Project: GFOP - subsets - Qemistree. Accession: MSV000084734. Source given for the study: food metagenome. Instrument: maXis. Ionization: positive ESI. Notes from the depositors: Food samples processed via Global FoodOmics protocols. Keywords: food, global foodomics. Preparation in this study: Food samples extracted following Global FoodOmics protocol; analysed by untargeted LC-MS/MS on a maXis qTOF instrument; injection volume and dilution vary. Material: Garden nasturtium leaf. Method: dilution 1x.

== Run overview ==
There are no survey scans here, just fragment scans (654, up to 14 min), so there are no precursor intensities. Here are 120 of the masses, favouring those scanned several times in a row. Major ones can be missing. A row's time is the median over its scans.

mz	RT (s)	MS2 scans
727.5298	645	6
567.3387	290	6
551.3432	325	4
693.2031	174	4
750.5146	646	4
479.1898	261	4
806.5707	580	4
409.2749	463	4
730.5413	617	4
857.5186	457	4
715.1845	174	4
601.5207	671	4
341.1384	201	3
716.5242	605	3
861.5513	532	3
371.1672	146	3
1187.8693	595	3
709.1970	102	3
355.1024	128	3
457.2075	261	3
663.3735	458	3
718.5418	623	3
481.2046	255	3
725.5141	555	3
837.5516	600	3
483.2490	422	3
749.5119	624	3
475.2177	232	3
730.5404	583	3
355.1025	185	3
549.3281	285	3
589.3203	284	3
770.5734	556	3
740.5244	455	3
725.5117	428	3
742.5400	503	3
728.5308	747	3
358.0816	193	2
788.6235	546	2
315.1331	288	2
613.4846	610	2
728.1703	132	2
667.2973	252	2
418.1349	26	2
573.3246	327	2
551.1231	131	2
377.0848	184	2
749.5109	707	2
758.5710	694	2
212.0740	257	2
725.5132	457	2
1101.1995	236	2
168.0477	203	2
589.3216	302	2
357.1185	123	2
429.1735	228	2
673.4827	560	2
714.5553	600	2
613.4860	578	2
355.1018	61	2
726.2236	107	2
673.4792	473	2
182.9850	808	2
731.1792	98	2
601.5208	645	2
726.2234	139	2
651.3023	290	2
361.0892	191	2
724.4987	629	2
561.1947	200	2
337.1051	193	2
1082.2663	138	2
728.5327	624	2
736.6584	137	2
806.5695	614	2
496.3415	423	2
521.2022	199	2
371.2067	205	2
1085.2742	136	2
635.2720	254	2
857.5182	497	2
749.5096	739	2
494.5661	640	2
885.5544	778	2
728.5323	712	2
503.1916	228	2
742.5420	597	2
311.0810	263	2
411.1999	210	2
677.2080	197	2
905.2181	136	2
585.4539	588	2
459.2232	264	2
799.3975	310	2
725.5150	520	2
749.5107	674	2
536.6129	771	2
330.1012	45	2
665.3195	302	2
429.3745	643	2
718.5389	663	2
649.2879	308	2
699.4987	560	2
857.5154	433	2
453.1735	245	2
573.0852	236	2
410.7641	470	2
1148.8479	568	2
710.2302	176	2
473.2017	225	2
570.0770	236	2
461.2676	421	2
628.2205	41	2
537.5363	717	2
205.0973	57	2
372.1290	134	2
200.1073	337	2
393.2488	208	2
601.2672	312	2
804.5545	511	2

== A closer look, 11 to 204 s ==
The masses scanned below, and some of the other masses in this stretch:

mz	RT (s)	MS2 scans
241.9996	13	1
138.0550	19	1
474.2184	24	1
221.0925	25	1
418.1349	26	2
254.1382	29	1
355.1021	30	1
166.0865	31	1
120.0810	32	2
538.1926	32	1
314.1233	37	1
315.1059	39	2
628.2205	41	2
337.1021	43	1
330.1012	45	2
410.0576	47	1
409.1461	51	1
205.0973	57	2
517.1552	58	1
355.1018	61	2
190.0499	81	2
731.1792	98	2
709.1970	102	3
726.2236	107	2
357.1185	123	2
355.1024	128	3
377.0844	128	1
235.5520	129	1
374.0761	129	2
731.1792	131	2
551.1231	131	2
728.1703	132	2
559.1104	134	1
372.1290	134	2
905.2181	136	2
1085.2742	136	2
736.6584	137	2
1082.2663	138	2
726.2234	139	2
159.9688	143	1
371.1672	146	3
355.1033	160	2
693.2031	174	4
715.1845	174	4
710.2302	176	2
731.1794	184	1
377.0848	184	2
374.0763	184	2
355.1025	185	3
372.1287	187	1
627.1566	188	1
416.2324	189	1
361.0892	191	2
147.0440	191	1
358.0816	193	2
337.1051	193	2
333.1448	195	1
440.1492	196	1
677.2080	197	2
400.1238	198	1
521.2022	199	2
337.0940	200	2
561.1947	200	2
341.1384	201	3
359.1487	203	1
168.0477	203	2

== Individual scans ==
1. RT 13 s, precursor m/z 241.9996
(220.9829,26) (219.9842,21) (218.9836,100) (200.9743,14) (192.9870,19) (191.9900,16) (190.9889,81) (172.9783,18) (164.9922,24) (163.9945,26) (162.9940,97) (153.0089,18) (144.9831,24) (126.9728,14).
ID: Likely inorganic or metal-containing ion. This scan alone may not settle the call.

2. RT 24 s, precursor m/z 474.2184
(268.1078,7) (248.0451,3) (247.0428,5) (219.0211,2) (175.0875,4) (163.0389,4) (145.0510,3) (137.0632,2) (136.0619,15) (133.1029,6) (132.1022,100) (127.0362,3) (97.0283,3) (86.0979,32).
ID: Fragments with one fitting formula: 136.0619 C5H6N5+, 132.1022 C6H14NO2+.

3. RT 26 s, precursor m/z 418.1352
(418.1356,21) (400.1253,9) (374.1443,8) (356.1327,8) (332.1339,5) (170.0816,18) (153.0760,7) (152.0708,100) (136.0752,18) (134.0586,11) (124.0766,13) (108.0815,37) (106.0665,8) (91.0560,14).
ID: Likely Cc1ncc(COC2OC(COC(=O)CC(=O)O)C(O)C(O)C2O)c(CO)c1O or a close isomer (C17H23NO11, [M+H]+).
Assigned peaks: 108.0815 C7H10N+; 124.0766 C7H10NO+; 136.0752 C8H10NO+; 152.0708 C8H10NO2+; 170.0816 C8H12NO3+; 332.1339 C14H22NO8+ loss of C3H2O3; 374.1443 C16H24NO9+ loss of CO2; 400.1253 C17H22NO10+ loss of H2O; 418.1356 precursor

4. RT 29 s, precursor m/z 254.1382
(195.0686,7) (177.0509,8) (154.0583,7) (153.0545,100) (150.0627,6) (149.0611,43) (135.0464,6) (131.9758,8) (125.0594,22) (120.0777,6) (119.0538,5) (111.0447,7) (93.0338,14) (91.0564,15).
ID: Fragments with one fitting formula: 111.0447 C6H7O2+, 93.0338 C6H5O+.

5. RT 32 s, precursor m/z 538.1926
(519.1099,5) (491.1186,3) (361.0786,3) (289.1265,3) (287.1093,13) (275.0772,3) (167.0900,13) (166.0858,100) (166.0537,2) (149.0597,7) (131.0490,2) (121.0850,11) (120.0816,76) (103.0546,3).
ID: Ion formula probably C25H32NO12+.
Assigned peaks: 120.0816 C8H10N+; 149.0597 C9H9O2+; 166.0858 C9H12NO2+

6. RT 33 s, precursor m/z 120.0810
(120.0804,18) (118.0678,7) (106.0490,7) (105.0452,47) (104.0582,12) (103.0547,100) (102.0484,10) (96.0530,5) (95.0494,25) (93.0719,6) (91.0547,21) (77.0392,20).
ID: Composition C8H10N+; not identified further. This scan alone may not settle the call.
Assigned peaks: 77.0392 C6H5+ loss of C2H5N; 91.0547 C7H7+ loss of CH3N; 103.0547 C8H7+ loss of NH3; 120.0804 precursor

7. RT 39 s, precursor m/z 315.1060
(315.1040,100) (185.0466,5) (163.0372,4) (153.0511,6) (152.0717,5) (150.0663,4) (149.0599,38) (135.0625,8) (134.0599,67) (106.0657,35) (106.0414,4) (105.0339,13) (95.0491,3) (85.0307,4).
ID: Ion formula probably C12H20NaO8+. This ion alone may not settle the call.

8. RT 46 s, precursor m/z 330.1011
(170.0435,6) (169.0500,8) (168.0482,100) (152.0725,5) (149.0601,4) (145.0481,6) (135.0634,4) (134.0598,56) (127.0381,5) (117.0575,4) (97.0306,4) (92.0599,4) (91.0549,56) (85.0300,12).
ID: Tentatively Desulfobenzylglucosinolate, OCC1OC(SC(Cc2ccccc2)=NO)C(O)C(O)C1O (C14H19NO6S, [M+H]+).
Candidates for C14H19NO6S [M+H]+, with the chance of each: Desulfobenzylglucosinolate, OCC1OC(SC(Cc2ccccc2)=NO)C(O)C(O)C1O 0.54; not listed 0.46
Assigned peaks: 91.0549 C7H7+; 127.0381 C6H7O3+; 134.0598 C8H8NO+; 168.0482 C8H10NOS+

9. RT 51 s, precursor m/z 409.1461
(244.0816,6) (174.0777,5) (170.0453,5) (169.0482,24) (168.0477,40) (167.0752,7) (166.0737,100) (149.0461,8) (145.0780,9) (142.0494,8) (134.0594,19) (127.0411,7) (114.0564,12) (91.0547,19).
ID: Fragments with one fitting formula: 174.0777 C8H8N5+, 149.0461 C6H5N4O+, 142.0494 C6H8NO3+, 91.0547 C7H7+. Commonly read as 91.0547 (benzyl or tropylium), though other structures fit.

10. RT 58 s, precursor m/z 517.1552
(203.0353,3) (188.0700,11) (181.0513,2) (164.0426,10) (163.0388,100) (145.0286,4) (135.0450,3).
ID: Ion formula probably C22H29O14+. This ion alone may not settle the call.
Assigned peaks: 163.0388 C9H7O3+

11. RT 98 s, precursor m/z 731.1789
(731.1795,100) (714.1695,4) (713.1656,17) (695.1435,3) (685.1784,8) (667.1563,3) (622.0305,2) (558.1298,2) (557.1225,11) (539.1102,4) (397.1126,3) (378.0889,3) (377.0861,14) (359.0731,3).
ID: Composition C32H36NaO18+; not identified further. This scan alone may not settle the call.

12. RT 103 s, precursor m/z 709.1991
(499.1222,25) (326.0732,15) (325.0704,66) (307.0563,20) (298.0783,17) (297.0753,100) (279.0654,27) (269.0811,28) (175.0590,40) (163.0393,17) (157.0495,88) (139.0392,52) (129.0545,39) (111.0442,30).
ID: Tentatively O=C(OC1CC(O)(C(=O)O)CC(O)C1O)C1C(C(=O)OC2CC(O)(C(=O)O)CC(O)C2O)C(c2ccc(O)c(O)c2)C1c1ccc(O)c(O)c1 or a related isomer (C32H36O18, [M+H]+).
Candidates for C32H36O18 [M+H]+, with the chance of each: O=C(OC1CC(O)(C(=O)O)CC(O)C1O)C1C(C(=O)OC2CC(O)(C(=O)O)CC(O)C2O)C(c2ccc(O)c(O)c2)C1c1ccc(O)c(O)c1 0.29; not listed 0.71
Assigned peaks: 111.0442 C6H7O2+; 129.0545 C6H9O3+; 139.0392 C7H7O3+; 157.0495 C7H9O4+; 163.0393 C9H7O3+; 269.0811 C16H13O4+; 279.0654 C17H11O4+; 297.0753 C17H13O5+; 325.0704 C18H13O6+; 499.1222 C25H23O11+

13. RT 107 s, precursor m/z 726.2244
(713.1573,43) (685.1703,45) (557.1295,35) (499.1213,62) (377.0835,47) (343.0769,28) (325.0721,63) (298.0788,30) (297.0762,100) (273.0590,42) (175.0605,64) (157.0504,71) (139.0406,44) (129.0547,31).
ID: Comes out with scan 12, and together they fit one molecule, C32H36O18, as [M+H]+ there and [M+NH4]+ here. Going by this scan only: Tentatively Chlorogenic Acid, O=C(C=Cc1ccc(O)c(O)c1)OC1CC(O)(C(=O)O)CC(O)C1O (C16H18O9, [2M+NH4]+). This ion alone may not settle the call.
Assigned peaks: 129.0547 C6H9O3+; 157.0504 C7H9O4+; 175.0605 C7H11O5+; 297.0762 C17H13O5+; 325.0721 C18H13O6+

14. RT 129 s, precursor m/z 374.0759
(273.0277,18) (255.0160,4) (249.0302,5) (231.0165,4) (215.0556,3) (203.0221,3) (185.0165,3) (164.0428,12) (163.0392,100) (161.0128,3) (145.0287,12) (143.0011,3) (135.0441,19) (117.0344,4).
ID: Ranked ion formulas (unconfirmed): C13H17N3O8P+ 0.14.

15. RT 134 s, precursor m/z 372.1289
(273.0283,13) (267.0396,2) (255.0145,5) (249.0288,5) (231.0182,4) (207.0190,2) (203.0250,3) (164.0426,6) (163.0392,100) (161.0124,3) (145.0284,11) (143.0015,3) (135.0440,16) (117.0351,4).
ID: Tentatively Chlorogenic Acid, O=C(C=Cc1ccc(O)c(O)c1)OC1CC(O)(C(=O)O)CC(O)C1O (C16H18O9, [M+NH4]+). This ion alone may not settle the call.
Assigned peaks: 135.0440 C8H7O2+; 145.0284 C9H5O2+; 163.0392 C9H7O3+; 255.0145 C10H7O8+

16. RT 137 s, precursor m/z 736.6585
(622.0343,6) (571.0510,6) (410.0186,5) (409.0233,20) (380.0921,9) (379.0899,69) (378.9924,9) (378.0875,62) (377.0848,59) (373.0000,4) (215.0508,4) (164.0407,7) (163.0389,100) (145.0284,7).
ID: Ranked ion formulas (unconfirmed): C42H91NO6P+ 0.13.

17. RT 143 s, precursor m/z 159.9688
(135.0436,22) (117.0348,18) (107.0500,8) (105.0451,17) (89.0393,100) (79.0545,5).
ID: No annotation.

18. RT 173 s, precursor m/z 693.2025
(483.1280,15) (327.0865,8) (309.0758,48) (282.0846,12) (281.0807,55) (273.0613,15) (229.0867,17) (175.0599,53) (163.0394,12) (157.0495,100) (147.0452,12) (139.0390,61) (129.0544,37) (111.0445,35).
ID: Likely formula C32H36O17 ([M+H]+, ion C32H37O17+).
Assigned peaks: 111.0445 C6H7O2+; 129.0544 C6H9O3+; 139.0390 C7H7O3+; 147.0452 C9H7O2+; 157.0495 C7H9O4+; 163.0394 C9H7O3+; 175.0599 C7H11O5+; 229.0867 C14H13O3+; 273.0613 C11H13O8+; 281.0807 C17H13O4+; 309.0758 C18H13O5+; 327.0865 C18H15O6+; 483.1280 C25H23O10+

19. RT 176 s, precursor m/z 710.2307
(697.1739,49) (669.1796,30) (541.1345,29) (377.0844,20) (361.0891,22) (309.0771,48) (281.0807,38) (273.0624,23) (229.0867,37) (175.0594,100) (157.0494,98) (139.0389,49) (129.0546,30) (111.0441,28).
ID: Elutes with scan 18, and the two masses fit one molecule, C32H36O17, as [M+H]+ there and [M+NH4]+ here. The ion is then C32H40NO17+.
Assigned peaks: 111.0441 C6H7O2+; 129.0546 C6H9O3+; 139.0389 C7H7O3+; 157.0494 C7H9O4+; 175.0594 C7H11O5+; 229.0867 C14H13O3+; 273.0624 C14H11NO5+•; 281.0807 C17H13O4+; 309.0771 C18H13O5+

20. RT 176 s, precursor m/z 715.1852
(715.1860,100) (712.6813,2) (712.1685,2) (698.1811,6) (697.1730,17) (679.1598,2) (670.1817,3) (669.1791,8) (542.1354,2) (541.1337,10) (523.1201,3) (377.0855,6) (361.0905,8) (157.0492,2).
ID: Elutes with scan 18, and together they fit one molecule, C32H36O17, as [M+H]+ there and [M+Na]+ here. The ion is then C32H36NaO17+.
Assigned peaks: 157.0492 C7H9O4+; 361.0905 C16H18NaO8+; 523.1201 C25H24NaO11+; 669.1791 C31H34NaO15+ loss of CH2O2; 697.1730 C32H34NaO16+ loss of H2O; 698.1811 C32H35NaO16+•; 715.1860 precursor

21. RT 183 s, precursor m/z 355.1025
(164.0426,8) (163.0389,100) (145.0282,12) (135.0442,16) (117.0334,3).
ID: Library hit: Chlorogenic Acid; C16H18O9; [M+H]+; O=C(C=Cc1ccc(O)c(O)c1)OC1CC(O)(C(=O)O)CC(O)C1O. Could also be Cryptochlorogenic acid (O=C(C=Cc1ccc(O)c(O)c1)OC1C(O)CC(O)(C(=O)O)CC1O).
Assigned peaks: 117.0334 C8H5O+; 135.0442 C8H7O2+; 145.0282 C9H5O2+; 163.0389 C9H7O3+

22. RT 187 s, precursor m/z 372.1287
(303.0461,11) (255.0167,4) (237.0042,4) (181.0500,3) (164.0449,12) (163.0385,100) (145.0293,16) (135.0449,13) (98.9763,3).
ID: Appears at about the same time as scan 21, and together they fit one molecule, C16H18O9, as [M+H]+ there and [M+NH4]+ here. That would make the ion C16H22NO9+.
Assigned peaks: 135.0449 C8H7O2+; 145.0293 C9H5O2+; 163.0385 C9H7O3+

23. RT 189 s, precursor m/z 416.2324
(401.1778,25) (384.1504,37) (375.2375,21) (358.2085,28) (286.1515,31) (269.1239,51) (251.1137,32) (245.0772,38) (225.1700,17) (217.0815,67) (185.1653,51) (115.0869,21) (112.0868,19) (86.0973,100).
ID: Fragments with one fitting formula: 115.0869 C5H11N2O+, 112.0868 C5H10N3+.

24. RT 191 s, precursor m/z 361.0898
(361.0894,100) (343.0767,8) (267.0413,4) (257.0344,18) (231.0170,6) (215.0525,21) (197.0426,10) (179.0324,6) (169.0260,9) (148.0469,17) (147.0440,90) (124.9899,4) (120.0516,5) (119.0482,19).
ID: Tentatively O=C(C=Cc1ccc(O)cc1)OC1CC(O)(C(=O)O)CC(O)C1O or a related isomer (C16H18O8, [M+Na]+). This scan alone may not settle the call.
Candidates for C16H18O8 [M+Na]+, with the chance of each: O=C(C=Cc1ccc(O)cc1)OC1CC(O)(C(=O)O)CC(O)C1O 0.36; 4-P-Coumaroylquinic acid, O=C(C=Cc1ccc(O)cc1)OC1C(O)CC(O)(C(=O)O)CC1O 0.10; O=C(C=Cc1ccc(O)cc1)OC(=O)C1(O)CC(O)C(O)C(O)C1 0.03; not listed 0.51
Assigned peaks: 147.0440 C9H7O2+; 169.0260 C9H6NaO2+; 179.0324 C7H8NaO4+; 197.0426 C7H10NaO5+; 215.0525 C7H12NaO6+; 361.0894 precursor

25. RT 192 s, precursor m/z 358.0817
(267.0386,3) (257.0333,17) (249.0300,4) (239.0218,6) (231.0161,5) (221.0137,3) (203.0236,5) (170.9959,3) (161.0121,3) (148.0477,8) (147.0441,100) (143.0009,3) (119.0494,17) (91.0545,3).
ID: Unassigned.

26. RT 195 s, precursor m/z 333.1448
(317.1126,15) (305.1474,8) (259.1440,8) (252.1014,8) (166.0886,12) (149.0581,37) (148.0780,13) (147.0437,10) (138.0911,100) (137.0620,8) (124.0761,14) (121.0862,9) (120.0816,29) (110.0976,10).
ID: Ion formula probably C17H21N2O5+.
Assigned peaks: 120.0816 C8H10N+; 124.0761 C7H10NO+; 138.0911 C8H12NO+; 147.0437 C9H7O2+; 252.1014 C16H14NO2+; 259.1440 C15H19N2O2+ loss of C2H2O3; 317.1126 C16H17N2O5+ loss of CH4

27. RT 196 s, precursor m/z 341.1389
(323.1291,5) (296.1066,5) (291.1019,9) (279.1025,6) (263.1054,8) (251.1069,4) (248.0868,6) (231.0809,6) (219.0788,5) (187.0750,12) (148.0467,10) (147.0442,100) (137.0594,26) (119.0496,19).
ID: Composition C20H21O5+; not identified further.
Assigned peaks: 119.0496 C8H7O+; 137.0594 C8H9O2+; 147.0442 C9H7O2+; 187.0750 C12H11O2+; 231.0809 C17H11O+; 251.1069 C17H15O2+ loss of C3H6O3; 279.1025 C18H15O3+ loss of C2H6O2; 291.1019 C19H15O3+; 323.1291 C20H19O4+ loss of H2O

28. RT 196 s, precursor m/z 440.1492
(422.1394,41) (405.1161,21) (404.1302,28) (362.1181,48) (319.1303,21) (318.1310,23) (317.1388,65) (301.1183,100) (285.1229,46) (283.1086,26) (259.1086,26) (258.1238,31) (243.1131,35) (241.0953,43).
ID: Likely formula C19H25N3O7S ([M+H]+, ion C19H26N3O7S+).
Assigned peaks: 241.0953 C11H15NO5+•; 243.1131 C14H15N2O2+; 258.1238 C14H16N3O2+; 259.1086 C14H15N2O3+; 283.1086 C16H15N2O3+; 285.1229 C16H17N2O3+; 301.1183 C16H17N2O4+; 317.1388 C18H21O5+; 318.1310 C12H20N3O7+; 319.1303 C16H19N2O5+; 362.1181 C17H20N3O4S+ loss of C2H6O3; 422.1394 C19H24N3O6S+ loss of H2O

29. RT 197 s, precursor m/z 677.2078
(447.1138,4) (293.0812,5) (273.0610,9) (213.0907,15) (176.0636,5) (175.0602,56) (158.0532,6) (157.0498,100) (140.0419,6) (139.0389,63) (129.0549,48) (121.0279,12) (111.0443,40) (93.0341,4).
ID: Ion formula probably C32H37O16+.
Assigned peaks: 111.0443 C6H7O2+; 121.0279 C7H5O2+; 129.0549 C6H9O3+; 139.0389 C7H7O3+; 157.0498 C7H9O4+; 175.0602 C7H11O5+; 213.0907 C14H13O2+; 273.0610 C11H13O8+; 293.0812 C18H13O4+

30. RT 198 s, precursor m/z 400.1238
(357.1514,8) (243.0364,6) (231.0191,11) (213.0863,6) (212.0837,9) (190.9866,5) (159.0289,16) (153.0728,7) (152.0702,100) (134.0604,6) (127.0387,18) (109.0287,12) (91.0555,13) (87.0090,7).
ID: Likely formula C17H21NO10 ([M+H]+, ion C17H22NO10+).
Assigned peaks: 109.0287 C6H5O2+; 127.0387 C6H7O3+; 134.0604 C8H8NO+; 152.0702 C8H10NO2+; 159.0289 C6H7O5+

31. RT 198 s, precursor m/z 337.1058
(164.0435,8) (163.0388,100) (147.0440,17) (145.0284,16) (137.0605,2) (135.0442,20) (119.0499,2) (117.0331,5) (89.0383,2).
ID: Tentatively Diethylene glycol dibenzoate, O=C(OCCOCCOC(=O)c1ccccc1)c1ccccc1 (C18H18O5, [M+Na]+). This ion alone may not settle the call.
Assigned peaks: 117.0331 C8H5O+; 135.0442 C8H7O2+; 145.0284 C9H5O2+; 147.0440 C9H7O2+; 163.0388 C9H7O3+

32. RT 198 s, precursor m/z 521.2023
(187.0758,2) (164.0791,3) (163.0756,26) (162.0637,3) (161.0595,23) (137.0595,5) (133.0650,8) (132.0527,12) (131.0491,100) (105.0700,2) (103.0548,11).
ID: Composition C26H33O11+; not identified further.
Assigned peaks: 103.0548 C8H7+; 131.0491 C9H7O+; 133.0650 C9H9O+; 137.0595 C8H9O2+; 161.0595 C10H9O2+; 163.0756 C10H11O2+

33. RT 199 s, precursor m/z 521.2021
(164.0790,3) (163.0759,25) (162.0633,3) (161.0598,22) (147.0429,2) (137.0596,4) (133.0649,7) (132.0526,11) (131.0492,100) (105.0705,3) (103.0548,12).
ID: Composition C26H33O11+; not identified further.
Assigned peaks: 103.0548 C8H7+; 131.0492 C9H7O+; 133.0649 C9H9O+; 137.0596 C8H9O2+; 161.0598 C10H9O2+; 163.0759 C10H11O2+

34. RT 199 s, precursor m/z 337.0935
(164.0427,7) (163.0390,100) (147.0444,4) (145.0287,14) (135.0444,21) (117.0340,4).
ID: Likely formula C16H16O8 ([M+H]+, ion C16H17O8+). Class: Cinnamic acids and derivatives.
Candidates for C16H16O8 [M+H]+, with the chance of each: Dactylifric acid, O=C(C=Cc1ccc(O)c(O)c1)OC1C=C(C(=O)O)CC(O)C1O 0.14; 3-Caffeoylquinic acid lactone, O=C(C=Cc1ccc(O)c(O)c1)OC1CC2(O)CC(OC2=O)C1O 0.09; 4-o-caffeoylshikimic acid, O=C(C=Cc1ccc(O)c(O)c1)OC1C(O)C=C(C(=O)O)CC1O 0.07; O=C(C=Cc1ccc(O)c(O)c1)OC12CC(O)C(O)C(C1)OC2=O 0.05; not listed 0.65
Assigned peaks: 117.0340 C8H5O+; 135.0444 C8H7O2+; 145.0287 C9H5O2+; 147.0444 C9H7O2+; 163.0390 C9H7O3+

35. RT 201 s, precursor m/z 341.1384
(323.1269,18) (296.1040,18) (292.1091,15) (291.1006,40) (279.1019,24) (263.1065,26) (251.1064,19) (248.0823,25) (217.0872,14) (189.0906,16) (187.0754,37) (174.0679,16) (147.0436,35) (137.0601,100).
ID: Composition C20H21O5+; not identified further.
Assigned peaks: 137.0601 C8H9O2+; 147.0436 C9H7O2+; 174.0679 C11H10O2+•; 187.0754 C12H11O2+; 189.0906 C12H13O2+; 248.0823 C17H12O2+•; 251.1064 C17H15O2+ loss of C3H6O3; 263.1065 C18H15O2+ loss of C2H6O3; 279.1019 C18H15O3+ loss of C2H6O2; 291.1006 C19H15O3+; 292.1091 C19H16O3+•; 296.1040 C18H16O4+•; 323.1269 C20H19O4+ loss of H2O

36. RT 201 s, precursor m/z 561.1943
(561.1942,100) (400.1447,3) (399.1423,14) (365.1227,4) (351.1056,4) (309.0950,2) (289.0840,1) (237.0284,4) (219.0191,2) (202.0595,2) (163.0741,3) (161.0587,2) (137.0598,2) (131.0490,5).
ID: Likely formula C26H34O12 ([M+Na]+, ion C26H34NaO12+).
Candidates for C26H34O12 [M+Na]+, with the chance of each: olivil 4-O-glucopyranoside, COc1cc(CC2(O)COC(c3ccc(OC4OC(CO)C(O)C(O)C4O)c(OC)c3)C2CO)ccc1O 0.21; COc1cc(O)cc(CC2(O)COC(c3ccc(OC4OC(CO)C(O)C(O)C4O)c(OC)c3)C2CO)c1 0.06; not listed 0.73
Assigned peaks: 131.0490 C9H7O+; 137.0598 C8H9O2+; 202.0595 C10H11NaO3+•; 289.0840 C17H14NaO3+; 309.0950 C13H18NaO7+; 351.1056 C15H20NaO8+; 365.1227 C18H21O8+; 399.1423 C20H24NaO7+; 561.1942 precursor

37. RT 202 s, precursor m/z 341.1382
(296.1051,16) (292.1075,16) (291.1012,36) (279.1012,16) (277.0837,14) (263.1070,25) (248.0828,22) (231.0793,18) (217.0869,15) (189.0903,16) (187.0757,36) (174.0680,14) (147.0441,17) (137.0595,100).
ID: Composition C20H21O5+; not identified further.
Assigned peaks: 137.0595 C8H9O2+; 147.0441 C9H7O2+; 174.0680 C11H10O2+•; 187.0757 C12H11O2+; 189.0903 C12H13O2+; 217.0869 C13H13O3+; 248.0828 C17H12O2+•; 263.1070 C18H15O2+ loss of C2H6O3; 279.1012 C18H15O3+ loss of C2H6O2; 291.1012 C19H15O3+; 296.1051 C18H16O4+•

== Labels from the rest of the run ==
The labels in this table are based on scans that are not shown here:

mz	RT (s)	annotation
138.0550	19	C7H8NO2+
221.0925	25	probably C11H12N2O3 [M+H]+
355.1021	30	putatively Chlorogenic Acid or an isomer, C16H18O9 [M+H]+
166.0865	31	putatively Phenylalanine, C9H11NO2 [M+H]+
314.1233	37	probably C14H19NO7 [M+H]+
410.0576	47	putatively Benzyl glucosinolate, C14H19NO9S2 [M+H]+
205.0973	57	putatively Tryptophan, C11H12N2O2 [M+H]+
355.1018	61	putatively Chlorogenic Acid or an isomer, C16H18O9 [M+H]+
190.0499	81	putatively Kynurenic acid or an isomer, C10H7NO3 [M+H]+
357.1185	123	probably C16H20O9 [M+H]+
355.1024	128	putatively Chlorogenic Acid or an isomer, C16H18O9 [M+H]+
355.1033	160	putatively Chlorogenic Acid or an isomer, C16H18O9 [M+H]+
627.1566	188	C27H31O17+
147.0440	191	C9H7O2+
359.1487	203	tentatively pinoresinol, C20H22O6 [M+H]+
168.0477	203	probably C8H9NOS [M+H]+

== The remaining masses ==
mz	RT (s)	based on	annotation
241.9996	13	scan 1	probably an inorganic or metal-containing ion
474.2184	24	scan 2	unlabelled
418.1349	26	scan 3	likely Cc1ncc(COC2OC(COC(=O)CC(=O)O)C(O)C(O)C2O)c(CO)c1O or an isomer, C17H23NO11 [M+H]+
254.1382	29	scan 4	unlabelled
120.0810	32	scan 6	probably C8H10N+
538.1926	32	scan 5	tentatively C25H32NO12+
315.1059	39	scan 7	tentatively C12H20NaO8+
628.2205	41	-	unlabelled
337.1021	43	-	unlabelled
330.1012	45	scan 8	tentatively Desulfobenzylglucosinolate, C14H19NO6S [M+H]+
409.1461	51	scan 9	unlabelled
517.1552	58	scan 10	tentatively C22H29O14+
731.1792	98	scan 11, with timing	probably [M+Na]+ of the molecule that gives 709.1970 (C32H36O18)
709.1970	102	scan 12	tentatively O=C(OC1CC(O)(C(=O)O)CC(O)C1O)C1C(C(=O)OC2CC(O)(C(=O)O)CC(O)C2O)C(c2ccc(O)c(O)c2)C1c1ccc(O)c(O)c1 or an isomer, C32H36O18 [M+H]+
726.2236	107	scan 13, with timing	tentatively Chlorogenic Acid, C16H18O9 [2M+NH4]+, though it may just be [M+NH4]+ of the molecule that gives 709.1970 (C32H36O18)
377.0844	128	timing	probably [M+Na]+ of the molecule that gives 355.1024 (putatively Chlorogenic Acid or an isomer)
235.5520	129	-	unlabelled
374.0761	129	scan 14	unlabelled
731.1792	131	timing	probably [2M+Na]+ of the molecule that gives 355.1024 (putatively Chlorogenic Acid or an isomer)
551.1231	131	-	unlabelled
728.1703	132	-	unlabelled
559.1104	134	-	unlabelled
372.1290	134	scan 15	tentatively Chlorogenic Acid, C16H18O9 [M+NH4]+
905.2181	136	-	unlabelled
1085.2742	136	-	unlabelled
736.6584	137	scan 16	unlabelled
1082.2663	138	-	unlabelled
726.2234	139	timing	probably [2M+NH4]+ of the molecule that gives 372.1290 (tentatively Chlorogenic Acid)
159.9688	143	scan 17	unlabelled
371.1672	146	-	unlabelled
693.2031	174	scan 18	probably C32H36O17 [M+H]+
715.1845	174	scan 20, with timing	probably [M+Na]+ of the molecule that gives 693.2031 (C32H36O17)
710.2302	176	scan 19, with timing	probably [M+NH4]+ of the molecule that gives 693.2031 (C32H36O17)
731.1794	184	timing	probably [2M+Na]+ of the molecule that gives 355.1025 (putatively Chlorogenic Acid or an isomer)
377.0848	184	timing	probably [M+Na]+ of the molecule that gives 355.1025 (putatively Chlorogenic Acid or an isomer)
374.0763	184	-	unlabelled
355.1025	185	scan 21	putatively Chlorogenic Acid or an isomer, C16H18O9 [M+H]+
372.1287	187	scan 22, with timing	probably [M+NH4]+ of the molecule that gives 355.1025 (putatively Chlorogenic Acid or an isomer)
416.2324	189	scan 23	unlabelled
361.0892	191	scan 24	tentatively O=C(C=Cc1ccc(O)cc1)OC1CC(O)(C(=O)O)CC(O)C1O or an isomer, C16H18O8 [M+Na]+
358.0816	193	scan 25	unlabelled
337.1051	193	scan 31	tentatively Diethylene glycol dibenzoate, C18H18O5 [M+Na]+, usually a lab contaminant
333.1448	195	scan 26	tentatively C17H21N2O5+
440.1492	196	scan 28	probably C19H25N3O7S [M+H]+
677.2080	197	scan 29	tentatively C32H37O16+
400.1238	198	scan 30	probably C17H21NO10 [M+H]+
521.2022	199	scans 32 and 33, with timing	probably [M+H-H2O]+ of the molecule that gives 561.1947 (C26H34O12)
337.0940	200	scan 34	probably C16H16O8 [M+H]+
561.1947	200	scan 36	probably C26H34O12 [M+Na]+
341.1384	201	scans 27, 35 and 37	C20H21O5+

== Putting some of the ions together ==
- At 102 s, 2 masses probably come from one molecule, tentatively O=C(OC1CC(O)(C(=O)O)CC(O)C1O)C1C(C(=O)OC2CC(O)(C(=O)O)CC(O)C2O)C(c2ccc(O)c(O)c2)C1c1ccc(O)c(O)c1 or an isomer (C32H36O18): 709.1970 [M+H]+ and 731.1792 [M+Na]+.
- At 128 s, 3 masses probably come from one molecule, putatively Chlorogenic Acid or an isomer (C16H18O9): 355.1024 [M+H]+, 377.0844 [M+Na]+ and 731.1792 [2M+Na]+.
- At 134 s, 2 masses probably come from one molecule, tentatively Chlorogenic Acid (C16H18O9): 372.1290 [M+NH4]+ and 726.2234 [2M+NH4]+.
- At 174 s, 3 masses probably come from one molecule, C32H36O17: 693.2031 [M+H]+, 715.1845 [M+Na]+ and 710.2302 [M+NH4]+.
- At 185 s, 4 masses probably come from one molecule, putatively Chlorogenic Acid or an isomer (C16H18O9): 355.1025 [M+H]+, 377.0848 [M+Na]+, 372.1287 [M+NH4]+ and 731.1794 [2M+Na]+.
- At 200 s, 2 masses probably come from one molecule, C26H34O12: 561.1947 [M+Na]+ and 521.2022 [M+H-H2O]+.